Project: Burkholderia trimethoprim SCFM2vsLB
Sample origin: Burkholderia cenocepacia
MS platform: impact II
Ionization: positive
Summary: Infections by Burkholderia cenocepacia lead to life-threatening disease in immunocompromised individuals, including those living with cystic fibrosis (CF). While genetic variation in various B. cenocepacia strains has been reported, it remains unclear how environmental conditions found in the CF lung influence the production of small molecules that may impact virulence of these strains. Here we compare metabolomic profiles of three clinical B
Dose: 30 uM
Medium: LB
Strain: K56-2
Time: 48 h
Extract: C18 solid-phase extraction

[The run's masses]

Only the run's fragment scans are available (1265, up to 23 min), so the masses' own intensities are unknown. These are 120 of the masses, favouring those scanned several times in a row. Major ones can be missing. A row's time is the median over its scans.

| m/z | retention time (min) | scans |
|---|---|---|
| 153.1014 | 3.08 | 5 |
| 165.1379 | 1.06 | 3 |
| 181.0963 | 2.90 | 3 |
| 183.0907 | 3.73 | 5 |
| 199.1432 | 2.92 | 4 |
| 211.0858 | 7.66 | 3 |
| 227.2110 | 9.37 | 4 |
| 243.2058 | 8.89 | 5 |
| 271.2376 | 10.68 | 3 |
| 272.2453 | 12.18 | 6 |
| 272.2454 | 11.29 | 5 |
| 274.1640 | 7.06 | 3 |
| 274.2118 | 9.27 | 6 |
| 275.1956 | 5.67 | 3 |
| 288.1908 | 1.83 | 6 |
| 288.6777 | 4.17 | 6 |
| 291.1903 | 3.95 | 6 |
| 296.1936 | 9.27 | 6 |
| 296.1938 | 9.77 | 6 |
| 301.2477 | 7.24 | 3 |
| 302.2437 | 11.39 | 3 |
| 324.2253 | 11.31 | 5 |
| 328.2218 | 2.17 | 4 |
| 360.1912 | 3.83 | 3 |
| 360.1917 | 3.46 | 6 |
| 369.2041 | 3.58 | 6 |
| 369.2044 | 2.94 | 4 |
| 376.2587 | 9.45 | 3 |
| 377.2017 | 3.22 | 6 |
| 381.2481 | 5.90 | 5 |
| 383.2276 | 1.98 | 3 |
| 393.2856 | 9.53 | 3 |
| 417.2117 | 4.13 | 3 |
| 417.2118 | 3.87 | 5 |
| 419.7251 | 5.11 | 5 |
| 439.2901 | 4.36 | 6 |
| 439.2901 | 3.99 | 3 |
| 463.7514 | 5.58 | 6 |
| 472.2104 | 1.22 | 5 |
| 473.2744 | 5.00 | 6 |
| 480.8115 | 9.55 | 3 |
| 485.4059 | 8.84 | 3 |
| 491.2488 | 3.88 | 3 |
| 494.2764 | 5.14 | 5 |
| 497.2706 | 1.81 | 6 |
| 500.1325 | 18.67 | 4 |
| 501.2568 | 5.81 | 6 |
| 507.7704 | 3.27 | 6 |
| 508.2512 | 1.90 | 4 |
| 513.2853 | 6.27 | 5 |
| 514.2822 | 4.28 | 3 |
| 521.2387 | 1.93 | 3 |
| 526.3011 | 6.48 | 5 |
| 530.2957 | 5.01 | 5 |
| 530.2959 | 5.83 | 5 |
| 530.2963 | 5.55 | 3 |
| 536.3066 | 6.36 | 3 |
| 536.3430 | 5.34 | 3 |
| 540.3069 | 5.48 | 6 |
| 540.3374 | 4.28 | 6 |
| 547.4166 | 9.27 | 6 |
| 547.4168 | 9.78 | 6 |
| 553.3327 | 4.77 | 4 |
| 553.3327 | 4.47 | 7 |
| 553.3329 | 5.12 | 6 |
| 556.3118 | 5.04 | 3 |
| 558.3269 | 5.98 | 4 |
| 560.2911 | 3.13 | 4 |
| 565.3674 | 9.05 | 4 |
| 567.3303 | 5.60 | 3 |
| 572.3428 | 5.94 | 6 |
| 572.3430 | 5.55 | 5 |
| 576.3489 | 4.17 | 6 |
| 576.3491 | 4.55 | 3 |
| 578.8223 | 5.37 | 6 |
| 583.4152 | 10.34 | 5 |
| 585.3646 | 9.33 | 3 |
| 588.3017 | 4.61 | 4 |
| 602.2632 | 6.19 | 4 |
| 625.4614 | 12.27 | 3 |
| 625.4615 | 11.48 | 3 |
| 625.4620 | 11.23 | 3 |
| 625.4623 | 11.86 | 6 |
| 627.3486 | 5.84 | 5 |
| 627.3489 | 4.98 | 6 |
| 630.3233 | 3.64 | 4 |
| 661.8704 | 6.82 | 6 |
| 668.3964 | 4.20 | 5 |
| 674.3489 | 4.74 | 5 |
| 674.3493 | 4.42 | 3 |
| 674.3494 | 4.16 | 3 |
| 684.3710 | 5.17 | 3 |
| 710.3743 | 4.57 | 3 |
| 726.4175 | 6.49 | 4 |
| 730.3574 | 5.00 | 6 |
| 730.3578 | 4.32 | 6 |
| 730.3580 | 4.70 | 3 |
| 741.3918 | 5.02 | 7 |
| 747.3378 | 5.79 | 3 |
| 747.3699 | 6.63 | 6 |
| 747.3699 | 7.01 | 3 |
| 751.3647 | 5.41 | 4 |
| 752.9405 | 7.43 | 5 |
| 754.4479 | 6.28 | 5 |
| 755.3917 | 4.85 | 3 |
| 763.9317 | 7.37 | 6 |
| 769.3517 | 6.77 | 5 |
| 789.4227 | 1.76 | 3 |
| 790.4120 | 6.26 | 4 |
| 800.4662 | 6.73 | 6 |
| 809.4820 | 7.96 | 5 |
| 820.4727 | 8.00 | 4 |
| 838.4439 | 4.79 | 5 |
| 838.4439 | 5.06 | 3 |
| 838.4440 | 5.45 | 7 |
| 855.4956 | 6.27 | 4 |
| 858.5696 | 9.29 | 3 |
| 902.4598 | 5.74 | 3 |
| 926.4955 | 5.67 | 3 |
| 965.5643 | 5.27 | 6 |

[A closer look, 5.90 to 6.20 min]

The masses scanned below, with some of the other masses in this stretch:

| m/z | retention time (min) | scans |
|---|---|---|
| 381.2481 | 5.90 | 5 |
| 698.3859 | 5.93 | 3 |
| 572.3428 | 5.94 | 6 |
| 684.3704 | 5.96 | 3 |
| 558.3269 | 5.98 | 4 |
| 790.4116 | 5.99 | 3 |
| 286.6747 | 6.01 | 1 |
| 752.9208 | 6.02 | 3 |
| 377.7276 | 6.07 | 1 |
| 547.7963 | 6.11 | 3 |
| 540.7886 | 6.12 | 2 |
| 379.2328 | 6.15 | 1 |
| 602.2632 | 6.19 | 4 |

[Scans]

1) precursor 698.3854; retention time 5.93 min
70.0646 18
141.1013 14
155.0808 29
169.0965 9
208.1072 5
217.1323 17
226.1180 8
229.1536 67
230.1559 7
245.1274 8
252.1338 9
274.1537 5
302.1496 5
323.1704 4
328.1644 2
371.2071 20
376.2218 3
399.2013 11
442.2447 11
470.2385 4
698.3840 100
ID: Ion C35H52N7O8+, likely [M+H]+ of C35H51N7O8; structure open. Likely class: Polypeptides.
Assigned peaks: 70.0646 C4H8N+; 141.1013 C7H13N2O+; 155.0808 C7H11N2O2+; 169.0965 C8H13N2O2+; 208.1072 C10H14N3O2+; 217.1323 C13H17N2O+; 226.1180 C10H16N3O3+; 229.1536 C11H21N2O3+; 245.1274 C14H17N2O2+; 252.1338 C12H18N3O3+; 274.1537 C15H20N3O2+; 698.3840 precursor

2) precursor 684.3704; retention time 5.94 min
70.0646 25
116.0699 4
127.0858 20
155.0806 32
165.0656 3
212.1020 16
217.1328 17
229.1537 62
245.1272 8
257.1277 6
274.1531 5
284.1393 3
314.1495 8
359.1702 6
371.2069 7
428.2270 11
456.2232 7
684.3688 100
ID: Ion C34H50N7O8+, likely [M+H]+ of C34H49N7O8; structure open. Likely class: Polypeptides.
Assigned peaks: 70.0646 C4H8N+; 116.0699 C5H10NO2+; 127.0858 C6H11N2O+; 155.0806 C7H11N2O2+; 165.0656 C8H9N2O2+; 212.1020 C9H14N3O3+; 217.1328 C13H17N2O+; 229.1537 C11H21N2O3+; 245.1272 C14H17N2O2+; 257.1277 C15H17N2O2+; 274.1531 C15H20N3O2+; 684.3688 precursor

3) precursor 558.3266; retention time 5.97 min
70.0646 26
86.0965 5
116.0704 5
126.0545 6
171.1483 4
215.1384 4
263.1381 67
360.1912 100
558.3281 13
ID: Ion C29H44N5O6+, likely [M+H]+ of C29H43N5O6; structure open.
Candidates for C29H43N5O6 [M+H]+, with the chance of each: 0.62 CC(C)C(N)C(=O)NC(C(=O)N1CCCC1C(=O)N1CCCC1C(=O)NC(Cc1ccccc1)C(=O)O)C(C)C; 0.38 not listed
Assigned peaks: 70.0646 C4H8N+; 86.0965 C5H12N+; 116.0704 C5H10NO2+; 126.0545 C6H8NO2+; 171.1483 C9H19N2O+; 263.1381 C14H19N2O3+; 360.1912 C19H26N3O4+; 558.3281 precursor

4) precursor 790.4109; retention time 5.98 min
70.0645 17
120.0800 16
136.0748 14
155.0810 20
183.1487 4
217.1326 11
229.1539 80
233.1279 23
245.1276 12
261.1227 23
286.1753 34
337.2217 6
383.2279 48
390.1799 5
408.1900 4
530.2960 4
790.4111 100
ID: [M+H]+ of C41H55N7O9; probably CCC(C)C(NC(=O)C1CCCN1C(=O)CNC(=O)C1CCCN1C(=O)C(Cc1ccccc1)NC(=O)C1CCCN1C(=O)C(N)Cc1ccc(O)cc1)C(=O)O or a near isomer.
Assigned peaks: 70.0645 C4H8N+; 120.0800 C8H10N+; 136.0748 C8H10NO+; 155.0810 C7H11N2O2+; 183.1487 C10H19N2O+; 217.1326 C13H17N2O+; 229.1539 C11H21N2O3+; 233.1279 C13H17N2O2+; 245.1276 C14H17N2O2+; 261.1227 C14H17N2O3+; 790.4111 precursor

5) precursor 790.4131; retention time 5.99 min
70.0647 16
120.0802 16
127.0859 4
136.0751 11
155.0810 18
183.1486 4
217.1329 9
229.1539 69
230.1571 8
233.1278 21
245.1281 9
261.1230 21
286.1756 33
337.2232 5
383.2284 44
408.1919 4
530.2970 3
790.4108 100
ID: [M+H]+ of C41H55N7O9; probably CCC(C)C(NC(=O)C1CCCN1C(=O)CNC(=O)C1CCCN1C(=O)C(Cc1ccccc1)NC(=O)C1CCCN1C(=O)C(N)Cc1ccc(O)cc1)C(=O)O or a near isomer.
Assigned peaks: 70.0647 C4H8N+; 120.0802 C8H10N+; 127.0859 C6H11N2O+; 136.0751 C8H10NO+; 155.0810 C7H11N2O2+; 183.1486 C10H19N2O+; 217.1329 C13H17N2O+; 229.1539 C11H21N2O3+; 233.1278 C13H17N2O2+; 245.1281 C14H17N2O2+; 261.1230 C14H17N2O3+; 790.4108 precursor

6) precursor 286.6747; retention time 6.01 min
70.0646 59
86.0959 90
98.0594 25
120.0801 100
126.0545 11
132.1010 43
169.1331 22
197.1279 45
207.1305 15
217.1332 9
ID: Small ions: 86.0959 C5H12N+, 70.0646 C4H8N+. Possible markers: 86.0959 (leucine or isoleucine immonium), 70.0646 (proline immonium).

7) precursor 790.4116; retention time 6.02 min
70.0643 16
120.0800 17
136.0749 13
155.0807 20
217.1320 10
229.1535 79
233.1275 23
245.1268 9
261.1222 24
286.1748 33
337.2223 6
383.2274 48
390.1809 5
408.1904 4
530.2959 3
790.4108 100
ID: [M+H]+ of C41H55N7O9; probably CCC(C)C(NC(=O)C1CCCN1C(=O)CNC(=O)C1CCCN1C(=O)C(Cc1ccccc1)NC(=O)C1CCCN1C(=O)C(N)Cc1ccc(O)cc1)C(=O)O or a near isomer.
Assigned peaks: 70.0643 C4H8N+; 120.0800 C8H10N+; 136.0749 C8H10NO+; 155.0807 C7H11N2O2+; 217.1320 C13H17N2O+; 229.1535 C11H21N2O3+; 233.1275 C13H17N2O2+; 245.1268 C14H17N2O2+; 261.1222 C14H17N2O3+; 790.4108 precursor

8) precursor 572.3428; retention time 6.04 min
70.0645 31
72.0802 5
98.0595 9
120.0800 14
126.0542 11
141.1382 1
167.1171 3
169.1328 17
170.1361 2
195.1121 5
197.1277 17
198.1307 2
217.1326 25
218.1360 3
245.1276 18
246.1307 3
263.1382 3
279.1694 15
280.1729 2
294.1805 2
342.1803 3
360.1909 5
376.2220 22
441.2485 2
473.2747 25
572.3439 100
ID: Tentatively CC(C)CC(NC(=O)C(Cc1ccccc1)NC(=O)C1CCCN1C(=O)C1CCCN1C(=O)C(N)C(C)C)C(=O)O or a related isomer (C30H45N5O6, [M+H]+). Likely class: Polypeptides.
Assigned peaks: 70.0645 C4H8N+; 72.0802 C4H10N+; 98.0595 C5H8NO+; 120.0800 C8H10N+; 126.0542 C6H8NO2+; 167.1171 C9H15N2O+; 169.1328 C9H17N2O+; 195.1121 C10H15N2O2+; 197.1277 C10H17N2O2+; 217.1326 C13H17N2O+; 245.1276 C14H17N2O2+; 263.1382 C14H19N2O3+; 279.1694 C15H23N2O3+; 342.1803 C19H24N3O3+; 360.1909 C19H26N3O4+; 473.2747 C25H37N4O5+ (loss of C5H9NO); 572.3439 precursor

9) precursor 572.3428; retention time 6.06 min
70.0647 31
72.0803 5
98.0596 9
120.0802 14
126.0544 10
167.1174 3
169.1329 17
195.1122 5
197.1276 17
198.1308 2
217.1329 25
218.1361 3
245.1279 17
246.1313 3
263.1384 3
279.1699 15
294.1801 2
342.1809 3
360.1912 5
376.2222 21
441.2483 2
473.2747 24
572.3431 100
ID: Tentatively CC(C)CC(NC(=O)C(Cc1ccccc1)NC(=O)C1CCCN1C(=O)C1CCCN1C(=O)C(N)C(C)C)C(=O)O or a related isomer (C30H45N5O6, [M+H]+).
Assigned peaks: 70.0647 C4H8N+; 72.0803 C4H10N+; 98.0596 C5H8NO+; 120.0802 C8H10N+; 126.0544 C6H8NO2+; 167.1174 C9H15N2O+; 169.1329 C9H17N2O+; 195.1122 C10H15N2O2+; 197.1276 C10H17N2O2+; 217.1329 C13H17N2O+; 245.1279 C14H17N2O2+; 263.1384 C14H19N2O3+; 294.1801 C15H24N3O3+; 342.1809 C19H24N3O3+; 360.1912 C19H26N3O4+; 473.2747 C25H37N4O5+ (loss of C5H9NO); 572.3431 precursor

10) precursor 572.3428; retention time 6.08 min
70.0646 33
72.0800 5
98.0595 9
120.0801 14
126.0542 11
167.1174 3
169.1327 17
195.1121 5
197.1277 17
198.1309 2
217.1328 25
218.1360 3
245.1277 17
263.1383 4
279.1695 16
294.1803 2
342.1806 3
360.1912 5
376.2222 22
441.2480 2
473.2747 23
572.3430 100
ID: Tentatively CC(C)CC(NC(=O)C(Cc1ccccc1)NC(=O)C1CCCN1C(=O)C1CCCN1C(=O)C(N)C(C)C)C(=O)O or a related isomer (C30H45N5O6, [M+H]+). Likely class: Polypeptides.
Assigned peaks: 70.0646 C4H8N+; 72.0800 C4H10N+; 98.0595 C5H8NO+; 120.0801 C8H10N+; 126.0542 C6H8NO2+; 167.1174 C9H15N2O+; 169.1327 C9H17N2O+; 195.1121 C10H15N2O2+; 197.1277 C10H17N2O2+; 217.1328 C13H17N2O+; 245.1277 C14H17N2O2+; 263.1383 C14H19N2O3+; 279.1695 C15H23N2O3+; 294.1803 C15H24N3O3+; 342.1806 C19H24N3O3+; 360.1912 C19H26N3O4+; 473.2747 C25H37N4O5+ (loss of C5H9NO); 572.3430 precursor

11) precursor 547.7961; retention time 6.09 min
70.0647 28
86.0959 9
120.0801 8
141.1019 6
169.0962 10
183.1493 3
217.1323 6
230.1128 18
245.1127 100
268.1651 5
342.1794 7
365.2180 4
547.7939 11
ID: Small ions: 86.0959 C5H12N+, 70.0647 C4H8N+. Possible markers: 70.0647 (proline immonium).

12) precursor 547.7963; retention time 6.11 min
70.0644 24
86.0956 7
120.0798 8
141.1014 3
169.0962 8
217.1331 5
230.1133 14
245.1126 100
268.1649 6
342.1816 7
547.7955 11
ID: Small ions: 86.0956 C5H12N+, 70.0644 C4H8N+. Possible markers: 70.0644 (proline immonium).

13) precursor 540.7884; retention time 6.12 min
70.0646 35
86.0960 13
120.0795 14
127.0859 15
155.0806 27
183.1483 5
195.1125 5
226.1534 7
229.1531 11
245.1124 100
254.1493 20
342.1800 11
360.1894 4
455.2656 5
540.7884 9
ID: Small ions: 86.0960 C5H12N+, 70.0646 C4H8N+. Possible markers: 70.0646 (proline immonium).

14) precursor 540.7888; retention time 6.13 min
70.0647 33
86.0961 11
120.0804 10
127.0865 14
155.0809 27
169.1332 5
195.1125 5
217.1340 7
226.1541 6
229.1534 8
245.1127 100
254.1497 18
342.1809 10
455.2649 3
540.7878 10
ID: Small ions: 86.0961 C5H12N+, 70.0647 C4H8N+. Possible markers: 70.0647 (proline immonium).

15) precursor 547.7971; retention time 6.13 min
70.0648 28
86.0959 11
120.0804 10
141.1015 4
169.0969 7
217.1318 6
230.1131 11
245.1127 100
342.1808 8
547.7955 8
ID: Small ions: 86.0959 C5H12N+, 70.0648 C4H8N+. Possible markers: 70.0648 (proline immonium).

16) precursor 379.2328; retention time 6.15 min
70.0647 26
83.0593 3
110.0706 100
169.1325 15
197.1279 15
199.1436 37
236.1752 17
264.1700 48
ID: Ion C19H31N4O4+, likely [M+H]+ of C19H30N4O4; structure open. Likely class: Carboxylic acids and derivatives.
Candidates for C19H30N4O4 [M+H]+, with the chance of each: 0.19 CCCCCCCC(=O)NC(Cc1cnc[nH]1)C(=O)N1CCCC1C(=O)O (in silico); 0.81 not listed
Assigned peaks: 70.0647 C4H8N+; 110.0706 C5H8N3+; 169.1325 C9H17N2O+; 197.1279 C10H17N2O2+; 199.1436 C10H19N2O2+; 236.1752 C13H22N3O+; 264.1700 C14H22N3O2+

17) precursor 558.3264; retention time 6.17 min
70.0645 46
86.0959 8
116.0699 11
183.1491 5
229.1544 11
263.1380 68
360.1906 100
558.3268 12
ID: Ion C29H44N5O6+, likely [M+H]+ of C29H43N5O6; structure open. Likely class: Polypeptides.
Candidates for C29H43N5O6 [M+H]+, with the chance of each: 0.62 CC(C)C(N)C(=O)NC(C(=O)N1CCCC1C(=O)N1CCCC1C(=O)NC(Cc1ccccc1)C(=O)O)C(C)C; 0.38 not listed
Assigned peaks: 70.0645 C4H8N+; 86.0959 C5H12N+; 116.0699 C5H10NO2+; 183.1491 C10H19N2O+; 229.1544 C11H21N2O3+; 263.1380 C14H19N2O3+; 360.1906 C19H26N3O4+; 558.3268 precursor

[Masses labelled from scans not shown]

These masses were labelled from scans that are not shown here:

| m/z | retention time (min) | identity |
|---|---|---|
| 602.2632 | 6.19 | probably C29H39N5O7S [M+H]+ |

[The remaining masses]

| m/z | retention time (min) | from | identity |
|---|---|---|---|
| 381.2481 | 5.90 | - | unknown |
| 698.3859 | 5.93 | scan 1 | probably C35H51N7O8 [M+H]+ |
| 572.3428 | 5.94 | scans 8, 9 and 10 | tentatively CC(C)CC(NC(=O)C(Cc1ccccc1)NC(=O)C1CCCN1C(=O)C1CCCN1C(=O)C(N)C(C)C)C(=O)O or an isomer, C30H45N5O6 [M+H]+ |
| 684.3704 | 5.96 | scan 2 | probably C34H49N7O8 [M+H]+ |
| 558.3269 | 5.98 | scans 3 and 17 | probably C29H43N5O6 [M+H]+ |
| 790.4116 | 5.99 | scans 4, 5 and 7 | likely CCC(C)C(NC(=O)C1CCCN1C(=O)CNC(=O)C1CCCN1C(=O)C(Cc1ccccc1)NC(=O)C1CCCN1C(=O)C(N)Cc1ccc(O)cc1)C(=O)O or an isomer, C41H55N7O9 [M+H]+ |
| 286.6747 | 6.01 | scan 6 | unknown |
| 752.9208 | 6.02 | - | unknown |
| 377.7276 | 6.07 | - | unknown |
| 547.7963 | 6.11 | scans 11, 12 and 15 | unknown |
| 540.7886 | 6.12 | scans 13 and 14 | unknown |
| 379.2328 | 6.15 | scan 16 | probably C19H30N4O4 [M+H]+ |